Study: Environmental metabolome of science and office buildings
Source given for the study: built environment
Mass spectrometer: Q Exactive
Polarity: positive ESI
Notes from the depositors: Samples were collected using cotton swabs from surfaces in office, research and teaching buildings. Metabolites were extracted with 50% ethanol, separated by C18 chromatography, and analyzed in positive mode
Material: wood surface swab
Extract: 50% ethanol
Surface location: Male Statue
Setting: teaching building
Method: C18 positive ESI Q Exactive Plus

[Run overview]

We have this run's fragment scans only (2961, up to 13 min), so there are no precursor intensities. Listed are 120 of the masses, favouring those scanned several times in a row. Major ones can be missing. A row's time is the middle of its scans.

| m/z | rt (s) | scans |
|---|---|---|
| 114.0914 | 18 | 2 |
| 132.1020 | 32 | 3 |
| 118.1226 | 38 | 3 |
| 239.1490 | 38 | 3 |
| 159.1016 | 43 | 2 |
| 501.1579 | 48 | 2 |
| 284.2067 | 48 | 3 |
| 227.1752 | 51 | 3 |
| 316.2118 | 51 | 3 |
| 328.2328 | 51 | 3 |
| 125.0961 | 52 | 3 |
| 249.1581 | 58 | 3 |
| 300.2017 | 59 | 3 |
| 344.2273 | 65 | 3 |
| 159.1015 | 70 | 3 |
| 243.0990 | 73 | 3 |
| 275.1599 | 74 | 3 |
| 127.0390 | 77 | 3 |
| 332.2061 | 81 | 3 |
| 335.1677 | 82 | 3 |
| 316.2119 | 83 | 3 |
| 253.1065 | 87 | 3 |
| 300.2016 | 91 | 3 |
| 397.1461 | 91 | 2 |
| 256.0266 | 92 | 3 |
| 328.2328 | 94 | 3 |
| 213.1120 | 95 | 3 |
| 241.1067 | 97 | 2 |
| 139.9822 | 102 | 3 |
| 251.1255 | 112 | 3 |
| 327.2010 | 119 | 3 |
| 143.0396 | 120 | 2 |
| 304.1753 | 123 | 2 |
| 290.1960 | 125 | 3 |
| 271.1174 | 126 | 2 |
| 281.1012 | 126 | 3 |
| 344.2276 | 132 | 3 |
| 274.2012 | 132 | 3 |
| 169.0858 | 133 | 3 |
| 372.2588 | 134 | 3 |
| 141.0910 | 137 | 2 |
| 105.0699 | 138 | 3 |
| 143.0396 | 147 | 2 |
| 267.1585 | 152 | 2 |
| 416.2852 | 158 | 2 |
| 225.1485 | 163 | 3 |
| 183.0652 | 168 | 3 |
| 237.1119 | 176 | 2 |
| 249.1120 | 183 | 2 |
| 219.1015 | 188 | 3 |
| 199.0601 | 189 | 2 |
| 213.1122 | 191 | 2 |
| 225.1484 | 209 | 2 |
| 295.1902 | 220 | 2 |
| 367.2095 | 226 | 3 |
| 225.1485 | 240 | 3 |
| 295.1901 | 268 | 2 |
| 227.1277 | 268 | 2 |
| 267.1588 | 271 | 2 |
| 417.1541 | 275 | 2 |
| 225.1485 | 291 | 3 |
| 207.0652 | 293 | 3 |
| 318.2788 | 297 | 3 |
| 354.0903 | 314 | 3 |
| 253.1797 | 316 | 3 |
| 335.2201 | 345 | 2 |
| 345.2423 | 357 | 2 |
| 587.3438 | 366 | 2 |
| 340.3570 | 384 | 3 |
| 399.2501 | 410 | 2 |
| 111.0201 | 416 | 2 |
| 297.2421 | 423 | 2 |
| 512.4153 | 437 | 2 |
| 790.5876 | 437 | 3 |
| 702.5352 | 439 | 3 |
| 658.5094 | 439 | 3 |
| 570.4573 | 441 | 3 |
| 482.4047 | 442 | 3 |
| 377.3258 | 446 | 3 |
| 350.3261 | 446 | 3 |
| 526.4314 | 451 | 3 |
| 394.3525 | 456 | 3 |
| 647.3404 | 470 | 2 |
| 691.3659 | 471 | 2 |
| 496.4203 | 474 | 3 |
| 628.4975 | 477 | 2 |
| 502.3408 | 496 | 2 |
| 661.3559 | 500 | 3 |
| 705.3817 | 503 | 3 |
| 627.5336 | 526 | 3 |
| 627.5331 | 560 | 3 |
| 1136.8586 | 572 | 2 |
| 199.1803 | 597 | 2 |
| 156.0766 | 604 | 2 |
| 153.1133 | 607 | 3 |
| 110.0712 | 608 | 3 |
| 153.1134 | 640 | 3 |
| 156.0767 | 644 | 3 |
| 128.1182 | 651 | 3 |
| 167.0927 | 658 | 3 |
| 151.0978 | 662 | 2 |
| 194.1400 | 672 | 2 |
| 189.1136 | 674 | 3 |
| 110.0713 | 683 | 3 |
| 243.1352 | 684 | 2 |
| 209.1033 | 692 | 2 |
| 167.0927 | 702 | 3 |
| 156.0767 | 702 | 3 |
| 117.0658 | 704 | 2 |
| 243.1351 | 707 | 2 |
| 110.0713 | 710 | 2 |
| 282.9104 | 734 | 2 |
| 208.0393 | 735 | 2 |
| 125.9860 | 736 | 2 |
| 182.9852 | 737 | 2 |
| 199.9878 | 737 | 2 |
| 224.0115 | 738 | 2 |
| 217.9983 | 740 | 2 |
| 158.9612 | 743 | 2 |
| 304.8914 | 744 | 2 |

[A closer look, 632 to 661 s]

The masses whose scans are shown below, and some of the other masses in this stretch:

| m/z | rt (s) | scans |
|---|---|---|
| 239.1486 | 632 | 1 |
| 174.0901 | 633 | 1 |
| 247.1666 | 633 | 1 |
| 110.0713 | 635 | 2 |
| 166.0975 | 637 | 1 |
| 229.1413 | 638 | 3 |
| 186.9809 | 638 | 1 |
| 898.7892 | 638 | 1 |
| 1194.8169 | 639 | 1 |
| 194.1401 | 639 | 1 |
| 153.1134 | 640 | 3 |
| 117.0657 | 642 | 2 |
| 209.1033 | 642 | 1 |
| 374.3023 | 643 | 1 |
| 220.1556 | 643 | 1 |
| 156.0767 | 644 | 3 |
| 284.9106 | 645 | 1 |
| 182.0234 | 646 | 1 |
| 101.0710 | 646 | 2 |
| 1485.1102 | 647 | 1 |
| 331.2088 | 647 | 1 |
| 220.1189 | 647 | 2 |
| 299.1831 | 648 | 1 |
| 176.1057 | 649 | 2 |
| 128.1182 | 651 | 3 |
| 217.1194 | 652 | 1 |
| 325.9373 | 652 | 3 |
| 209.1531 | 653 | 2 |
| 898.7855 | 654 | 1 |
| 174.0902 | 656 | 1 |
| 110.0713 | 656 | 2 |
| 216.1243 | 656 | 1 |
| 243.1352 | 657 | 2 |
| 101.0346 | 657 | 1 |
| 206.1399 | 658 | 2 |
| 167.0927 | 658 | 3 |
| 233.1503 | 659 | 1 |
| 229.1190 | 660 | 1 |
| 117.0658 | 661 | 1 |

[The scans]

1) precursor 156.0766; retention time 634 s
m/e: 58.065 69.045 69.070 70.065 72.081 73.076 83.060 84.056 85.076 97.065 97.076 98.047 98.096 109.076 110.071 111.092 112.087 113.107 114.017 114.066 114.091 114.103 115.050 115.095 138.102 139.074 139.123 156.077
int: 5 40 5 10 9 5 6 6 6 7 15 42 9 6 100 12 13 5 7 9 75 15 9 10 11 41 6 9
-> Tentatively histidine, NC(Cc1c[nH]cn1)C(=O)O (C6H9N3O2, [M+H]+). (p = 0.56).
Peak assignments:
58.065 = C3H8N+
69.045 = C3H5N2+
69.070 = C5H9+
70.065 = C4H8N+
72.081 = C4H10N+
73.076 = C3H9N2+
83.060 = C4H7N2+
84.056 = C3H6N3+
85.076 = C4H9N2+
97.076 = C5H9N2+
110.071 = C5H8N3+
112.087 = C5H10N3+
114.066 = C4H8N3O+
115.050 = C4H7N2O2+
139.074 = C6H9N3O+•
156.077 = C6H10N3O2+ (precursor)
Structure candidates for C6H9N3O2 [M+H]+, most likely first:
histidine, NC(Cc1c[nH]cn1)C(=O)O 0.56
something else 0.44

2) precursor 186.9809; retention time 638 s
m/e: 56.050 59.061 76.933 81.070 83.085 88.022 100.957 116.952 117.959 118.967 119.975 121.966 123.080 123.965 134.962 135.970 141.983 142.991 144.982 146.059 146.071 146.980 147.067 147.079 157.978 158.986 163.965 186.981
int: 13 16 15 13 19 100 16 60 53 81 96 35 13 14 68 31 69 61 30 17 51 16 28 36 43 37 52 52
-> Reads as inorganic or metal-containing ion. This scan alone may not settle the call. (p = 0.78)

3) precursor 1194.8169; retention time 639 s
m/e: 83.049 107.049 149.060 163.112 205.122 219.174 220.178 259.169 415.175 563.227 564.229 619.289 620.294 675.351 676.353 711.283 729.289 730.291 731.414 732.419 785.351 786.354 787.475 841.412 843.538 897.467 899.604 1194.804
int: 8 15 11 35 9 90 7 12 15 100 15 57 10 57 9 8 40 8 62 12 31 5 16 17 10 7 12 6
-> Ion formula probably C73H112NO12+. (p = 0.69).
Peak assignments:
83.049 = C5H7O+
107.049 = C7H7O+
149.060 = C9H9O2+
163.112 = C11H15O+
205.122 = C13H17O2+
219.174 = C15H23O+
259.169 = C17H23O2+
415.175 = C23H27O7+
675.351 = C40H51O9+
729.289 = C41H45O12+
731.414 = C44H59O9+
785.351 = C45H53O12+
787.475 = C48H67O9+
843.538 = C52H75O9+
899.604 = C56H83O9+
1194.804 = C73H112NO12+ (precursor)

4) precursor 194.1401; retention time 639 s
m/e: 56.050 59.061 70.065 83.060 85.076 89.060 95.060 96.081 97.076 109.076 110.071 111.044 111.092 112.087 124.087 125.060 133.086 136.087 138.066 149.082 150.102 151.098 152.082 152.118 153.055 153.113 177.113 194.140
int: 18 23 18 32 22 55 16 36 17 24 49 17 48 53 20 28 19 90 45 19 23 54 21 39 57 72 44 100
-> Ion formula probably C9H16N5+. (p = 0.81).
Peak assignments:
56.050 = C3H6N+
59.061 = C2H7N2+
70.065 = C4H8N+
83.060 = C4H7N2+
85.076 = C4H9N2+
95.060 = C5H7N2+
96.081 = C6H10N+
97.076 = C5H9N2+
109.076 = C6H9N2+
110.071 = C5H8N3+
111.092 = C6H11N2+
112.087 = C5H10N3+
124.087 = C6H10N3+
136.087 = C7H10N3+
149.082 = C7H9N4+
150.102 = C8H12N3+
151.098 = C7H11N4+
152.118 = C8H14N3+
153.113 = C7H13N4+
194.140 = C9H16N5+ (precursor)

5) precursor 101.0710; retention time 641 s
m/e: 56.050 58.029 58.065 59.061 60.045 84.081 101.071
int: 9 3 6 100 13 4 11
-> C4H9N2O+; most likely C4H8N2O as [M+H]+. No structure assigned. (p = 0.80).
Peak assignments:
56.050 = C3H6N+
58.065 = C3H8N+
59.061 = C2H7N2+
60.045 = C2H6NO+
101.071 = C4H9N2O+ (precursor)

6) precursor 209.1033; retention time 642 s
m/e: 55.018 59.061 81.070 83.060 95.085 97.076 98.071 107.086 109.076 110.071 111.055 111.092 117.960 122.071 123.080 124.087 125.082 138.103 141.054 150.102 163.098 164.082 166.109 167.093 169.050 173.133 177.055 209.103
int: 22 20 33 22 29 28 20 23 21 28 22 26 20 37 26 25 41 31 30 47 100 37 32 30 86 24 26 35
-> Ion formula probably C9H13N4O2+. This scan alone may not settle the call. (p = 0.76).
Peak assignments:
55.018 = C3H3O+
59.061 = C2H7N2+
81.070 = C6H9+
83.060 = C4H7N2+
95.085 = C7H11+
97.076 = C5H9N2+
98.071 = C4H8N3+
109.076 = C6H9N2+
110.071 = C5H8N3+
111.055 = C5H7N2O+
111.092 = C6H11N2+
122.071 = C6H8N3+
124.087 = C6H10N3+
125.082 = C5H9N4+
138.103 = C7H12N3+
150.102 = C8H12N3+
163.098 = C8H11N4+
164.082 = C8H10N3O+
167.093 = C7H11N4O+
209.103 = C9H13N4O2+ (precursor)

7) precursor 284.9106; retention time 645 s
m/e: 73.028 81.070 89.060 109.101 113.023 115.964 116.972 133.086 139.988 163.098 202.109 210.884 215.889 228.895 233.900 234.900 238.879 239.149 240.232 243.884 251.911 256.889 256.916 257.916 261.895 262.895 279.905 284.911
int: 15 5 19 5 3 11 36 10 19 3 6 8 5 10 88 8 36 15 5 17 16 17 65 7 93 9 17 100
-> Reads as inorganic or metal-containing ion. (p = 0.80)

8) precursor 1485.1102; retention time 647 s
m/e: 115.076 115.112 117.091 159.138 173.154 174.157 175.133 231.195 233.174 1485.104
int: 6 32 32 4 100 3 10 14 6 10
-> Small ions: 173.154 C10H21O2+, 117.091 C6H13O2+, 115.112 C7H15O+, 115.076 C6H11O2+.

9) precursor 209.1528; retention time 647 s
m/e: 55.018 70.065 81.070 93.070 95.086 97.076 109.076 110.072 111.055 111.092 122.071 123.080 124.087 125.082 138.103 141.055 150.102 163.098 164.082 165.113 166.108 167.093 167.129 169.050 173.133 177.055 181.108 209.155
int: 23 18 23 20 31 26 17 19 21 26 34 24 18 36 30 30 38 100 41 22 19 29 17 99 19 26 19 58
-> Precursor loses 2 H2O to 173.133. Small ions: 167.129 C8H15N4+, 163.098 C8H11N4+, 150.102 C8H12N3+, 138.103 C7H12N3+, 125.082 C5H9N4+, 123.080 C8H11O+, 122.071 C6H8N3+, 110.072 C5H8N3+, 95.086 C7H11+, 93.070 C7H9+, 81.070 C6H9+, 55.018 C3H3O+.

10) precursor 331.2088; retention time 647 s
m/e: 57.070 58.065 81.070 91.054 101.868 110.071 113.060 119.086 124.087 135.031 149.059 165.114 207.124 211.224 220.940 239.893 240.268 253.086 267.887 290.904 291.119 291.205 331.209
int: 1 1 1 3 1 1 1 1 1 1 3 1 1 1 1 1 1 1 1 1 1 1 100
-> Ion formula probably C13H27N6O4+. This spectrum alone may not be enough to confirm it. (p = 0.61).
Peak assignments:
57.070 = C4H9+
58.065 = C3H8N+
81.070 = C6H9+
91.054 = C7H7+
110.071 = C5H8N3+
113.060 = C6H9O2+
119.086 = C9H11+
124.087 = C6H10N3+
135.031 = C5H3N4O+
149.059 = C9H9O2+
165.114 = C8H13N4+
207.124 = C10H15N4O+
331.209 = C13H27N6O4+ (precursor)

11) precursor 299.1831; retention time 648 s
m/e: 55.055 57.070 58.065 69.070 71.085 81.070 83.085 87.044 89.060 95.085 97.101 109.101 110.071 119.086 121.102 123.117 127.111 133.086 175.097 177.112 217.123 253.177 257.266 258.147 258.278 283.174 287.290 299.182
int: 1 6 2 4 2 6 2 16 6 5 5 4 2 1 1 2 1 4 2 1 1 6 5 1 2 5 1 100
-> Ion formula probably C14H28NaO5+. Another ion of the same compound would help confirm this. (p = 0.72).
Peak assignments:
55.055 = C4H7+
57.070 = C4H9+
69.070 = C5H9+
71.085 = C5H11+
81.070 = C6H9+
83.085 = C6H11+
87.044 = C4H7O2+
89.060 = C4H9O2+
95.085 = C7H11+
97.101 = C7H13+
109.101 = C8H13+
119.086 = C9H11+
121.102 = C9H13+
123.117 = C9H15+
127.111 = C8H15O+
133.086 = C6H13O3+
175.097 = C8H15O4+
177.112 = C8H17O4+
253.177 = C13H26NaO3+
299.182 = C14H28NaO5+ (precursor)

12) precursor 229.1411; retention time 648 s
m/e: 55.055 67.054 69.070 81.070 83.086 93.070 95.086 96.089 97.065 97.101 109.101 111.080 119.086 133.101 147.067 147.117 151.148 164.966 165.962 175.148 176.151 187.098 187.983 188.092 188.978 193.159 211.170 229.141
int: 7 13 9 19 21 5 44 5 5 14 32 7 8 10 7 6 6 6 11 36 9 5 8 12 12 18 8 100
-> Not annotated.

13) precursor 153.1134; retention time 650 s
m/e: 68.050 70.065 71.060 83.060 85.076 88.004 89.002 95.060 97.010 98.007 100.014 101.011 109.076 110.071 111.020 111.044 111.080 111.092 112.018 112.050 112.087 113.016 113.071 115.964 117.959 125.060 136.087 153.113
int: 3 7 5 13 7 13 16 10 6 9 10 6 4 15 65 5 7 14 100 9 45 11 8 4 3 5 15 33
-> Ion formula C7H13N4+; adduct and structure open. Much of the strong signal is not assigned to this ion.

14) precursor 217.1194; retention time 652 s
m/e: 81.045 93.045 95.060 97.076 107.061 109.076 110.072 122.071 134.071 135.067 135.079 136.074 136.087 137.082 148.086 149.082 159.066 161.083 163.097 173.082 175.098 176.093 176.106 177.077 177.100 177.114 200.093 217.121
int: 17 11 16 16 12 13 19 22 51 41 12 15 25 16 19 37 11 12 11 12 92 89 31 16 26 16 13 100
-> Ion formula probably C10H13N6+. (p = 0.74).
Peak assignments:
81.045 = C4H5N2+
93.045 = C5H5N2+
95.060 = C5H7N2+
97.076 = C5H9N2+
107.061 = C6H7N2+
109.076 = C6H9N2+
110.072 = C5H8N3+
122.071 = C6H8N3+
134.071 = C7H8N3+
135.067 = C6H7N4+
135.079 = C7H9N3+•
136.087 = C7H10N3+
137.082 = C6H9N4+
148.086 = C8H10N3+
149.082 = C7H9N4+
159.066 = C8H7N4+
161.083 = C8H9N4+
163.097 = C8H11N4+
173.082 = C9H9N4+
175.098 = C9H11N4+
176.093 = C8H10N5+
176.106 = C9H12N4+•
177.100 = C8H11N5+•
200.093 = C10H10N5+
217.121 = C10H13N6+ (precursor)

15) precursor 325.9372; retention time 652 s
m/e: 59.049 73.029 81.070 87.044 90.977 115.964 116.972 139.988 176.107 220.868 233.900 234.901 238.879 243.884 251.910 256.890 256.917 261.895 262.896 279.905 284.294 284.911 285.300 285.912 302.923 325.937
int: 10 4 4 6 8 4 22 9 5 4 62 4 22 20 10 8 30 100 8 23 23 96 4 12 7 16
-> Reads as inorganic or metal-containing ion. (p = 0.80)

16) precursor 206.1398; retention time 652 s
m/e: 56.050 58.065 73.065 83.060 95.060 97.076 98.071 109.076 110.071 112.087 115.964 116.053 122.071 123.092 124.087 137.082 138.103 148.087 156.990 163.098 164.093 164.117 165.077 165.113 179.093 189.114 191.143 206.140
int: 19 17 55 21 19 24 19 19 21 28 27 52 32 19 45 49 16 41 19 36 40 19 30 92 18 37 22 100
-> Ion formula probably C10H16N5+. This scan alone may not settle the call. (p = 0.86).
Peak assignments:
56.050 = C3H6N+
58.065 = C3H8N+
83.060 = C4H7N2+
95.060 = C5H7N2+
97.076 = C5H9N2+
98.071 = C4H8N3+
109.076 = C6H9N2+
110.071 = C5H8N3+
112.087 = C5H10N3+
122.071 = C6H8N3+
123.092 = C7H11N2+
124.087 = C6H10N3+
137.082 = C6H9N4+
138.103 = C7H12N3+
148.087 = C8H10N3+
163.098 = C8H11N4+
164.093 = C7H10N5+
165.113 = C8H13N4+
189.114 = C10H13N4+
206.140 = C10H16N5+ (precursor)

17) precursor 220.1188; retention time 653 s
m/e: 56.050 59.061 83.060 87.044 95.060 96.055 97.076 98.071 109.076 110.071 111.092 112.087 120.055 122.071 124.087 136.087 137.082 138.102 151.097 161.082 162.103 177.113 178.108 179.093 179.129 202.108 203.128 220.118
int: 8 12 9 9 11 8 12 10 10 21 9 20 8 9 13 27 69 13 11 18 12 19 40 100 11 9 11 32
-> Ion formula probably C10H14N5O+. (p = 0.69).
Peak assignments:
56.050 = C3H6N+
59.061 = C2H7N2+
83.060 = C4H7N2+
95.060 = C5H7N2+
96.055 = C4H6N3+
97.076 = C5H9N2+
98.071 = C4H8N3+
109.076 = C6H9N2+
110.071 = C5H8N3+
111.092 = C6H11N2+
112.087 = C5H10N3+
120.055 = C6H6N3+
122.071 = C6H8N3+
124.087 = C6H10N3+
136.087 = C7H10N3+
137.082 = C6H9N4+
138.102 = C7H12N3+
151.097 = C7H11N4+
161.082 = C8H9N4+
162.103 = C9H12N3+
178.108 = C8H12N5+
179.093 = C8H11N4O+
202.108 = C10H12N5+
220.118 = C10H14N5O+ (precursor)

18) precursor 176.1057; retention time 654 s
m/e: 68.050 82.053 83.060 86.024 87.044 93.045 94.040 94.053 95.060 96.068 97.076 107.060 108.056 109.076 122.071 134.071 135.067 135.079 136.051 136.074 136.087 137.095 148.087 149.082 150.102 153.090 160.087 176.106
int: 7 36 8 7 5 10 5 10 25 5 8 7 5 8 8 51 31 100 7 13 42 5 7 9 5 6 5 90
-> Small ions: 149.082 C7H9N4+, 148.087 C8H10N3+, 136.087 C7H10N3+, 135.067 C6H7N4+, 134.071 C7H8N3+, 122.071 C6H8N3+, 109.076 C6H9N2+, 108.056 C5H6N3+, 107.060 C6H7N2+, 68.050 C4H6N+.

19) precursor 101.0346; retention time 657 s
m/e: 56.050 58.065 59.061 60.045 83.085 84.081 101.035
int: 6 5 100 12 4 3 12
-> C3H5N2O2+; most likely C3H4N2O2 as [M+H]+. No structure assigned. Much of the strong signal is not assigned to this ion.

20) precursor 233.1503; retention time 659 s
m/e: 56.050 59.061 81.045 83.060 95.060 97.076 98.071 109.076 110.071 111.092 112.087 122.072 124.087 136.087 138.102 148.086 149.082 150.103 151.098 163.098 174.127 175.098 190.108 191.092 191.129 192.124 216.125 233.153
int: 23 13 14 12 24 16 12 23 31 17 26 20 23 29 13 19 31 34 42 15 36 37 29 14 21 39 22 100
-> Small ions: 174.127 C12H16N+, 163.098 C8H11N4+, 151.098 C7H11N4+, 150.103 C8H12N3+, 149.082 C7H9N4+, 148.086 C8H10N3+, 138.102 C7H12N3+, 136.087 C7H10N3+, 124.087 C6H10N3+, 112.087 C5H10N3+, 111.092 C6H11N2+, 110.071 C5H8N3+, 98.071 C4H8N3+, 97.076 C5H9N2+, 83.060 C4H7N2+, 59.061 C2H7N2+, 56.050 C3H6N+. Candidate ion formulas, none certain: C11H17N6+ 0.41.

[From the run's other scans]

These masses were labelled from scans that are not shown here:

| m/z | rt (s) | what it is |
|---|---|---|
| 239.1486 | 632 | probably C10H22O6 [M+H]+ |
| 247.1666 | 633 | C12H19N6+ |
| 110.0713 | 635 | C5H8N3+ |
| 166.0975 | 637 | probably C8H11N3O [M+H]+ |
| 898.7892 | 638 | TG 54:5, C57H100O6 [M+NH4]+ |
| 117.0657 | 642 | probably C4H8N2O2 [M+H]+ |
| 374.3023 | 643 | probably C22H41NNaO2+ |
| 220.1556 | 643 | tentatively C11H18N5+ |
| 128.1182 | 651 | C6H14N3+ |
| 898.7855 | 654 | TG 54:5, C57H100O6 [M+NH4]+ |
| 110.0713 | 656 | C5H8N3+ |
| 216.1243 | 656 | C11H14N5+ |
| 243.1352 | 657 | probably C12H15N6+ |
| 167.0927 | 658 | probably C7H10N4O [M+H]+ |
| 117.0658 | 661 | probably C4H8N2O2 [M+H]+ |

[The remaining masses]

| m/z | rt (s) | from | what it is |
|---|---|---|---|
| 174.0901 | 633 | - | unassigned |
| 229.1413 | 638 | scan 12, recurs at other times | unassigned (perhaps background, or a peak's tail) |
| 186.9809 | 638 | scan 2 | probably an inorganic or metal-containing ion |
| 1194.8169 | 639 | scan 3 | tentatively C73H112NO12+ |
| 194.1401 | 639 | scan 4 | tentatively C9H16N5+ |
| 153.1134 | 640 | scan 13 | probably C7H13N4+ (the spectrum may be mixed) |
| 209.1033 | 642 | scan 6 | tentatively C9H13N4O2+ |
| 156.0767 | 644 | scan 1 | tentatively histidine, C6H9N3O2 [M+H]+ |
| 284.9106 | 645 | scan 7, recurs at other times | probably an inorganic or metal-containing ion (perhaps background, or a peak's tail) |
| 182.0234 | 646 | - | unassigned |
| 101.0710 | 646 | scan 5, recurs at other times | probably C4H8N2O [M+H]+ (perhaps background, or a peak's tail) |
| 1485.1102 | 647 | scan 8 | unassigned |
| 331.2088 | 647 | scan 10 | tentatively C13H27N6O4+ |
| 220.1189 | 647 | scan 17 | tentatively C10H14N5O+ |
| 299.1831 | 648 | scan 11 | tentatively C14H28NaO5+ |
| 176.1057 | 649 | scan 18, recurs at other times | unassigned (perhaps background, or a peak's tail) |
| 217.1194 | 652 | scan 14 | tentatively C10H13N6+ |
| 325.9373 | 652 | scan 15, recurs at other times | probably an inorganic or metal-containing ion (perhaps background, or a peak's tail) |
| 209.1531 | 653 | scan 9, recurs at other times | unassigned (perhaps background, or a peak's tail) |
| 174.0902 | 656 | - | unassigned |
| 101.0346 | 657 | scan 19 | probably C3H4N2O2 [M+H]+ (the spectrum may be mixed) |
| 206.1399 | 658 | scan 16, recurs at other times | tentatively C10H16N5+ (perhaps background, or a peak's tail) |
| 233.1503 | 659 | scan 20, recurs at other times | unassigned (perhaps background, or a peak's tail) |
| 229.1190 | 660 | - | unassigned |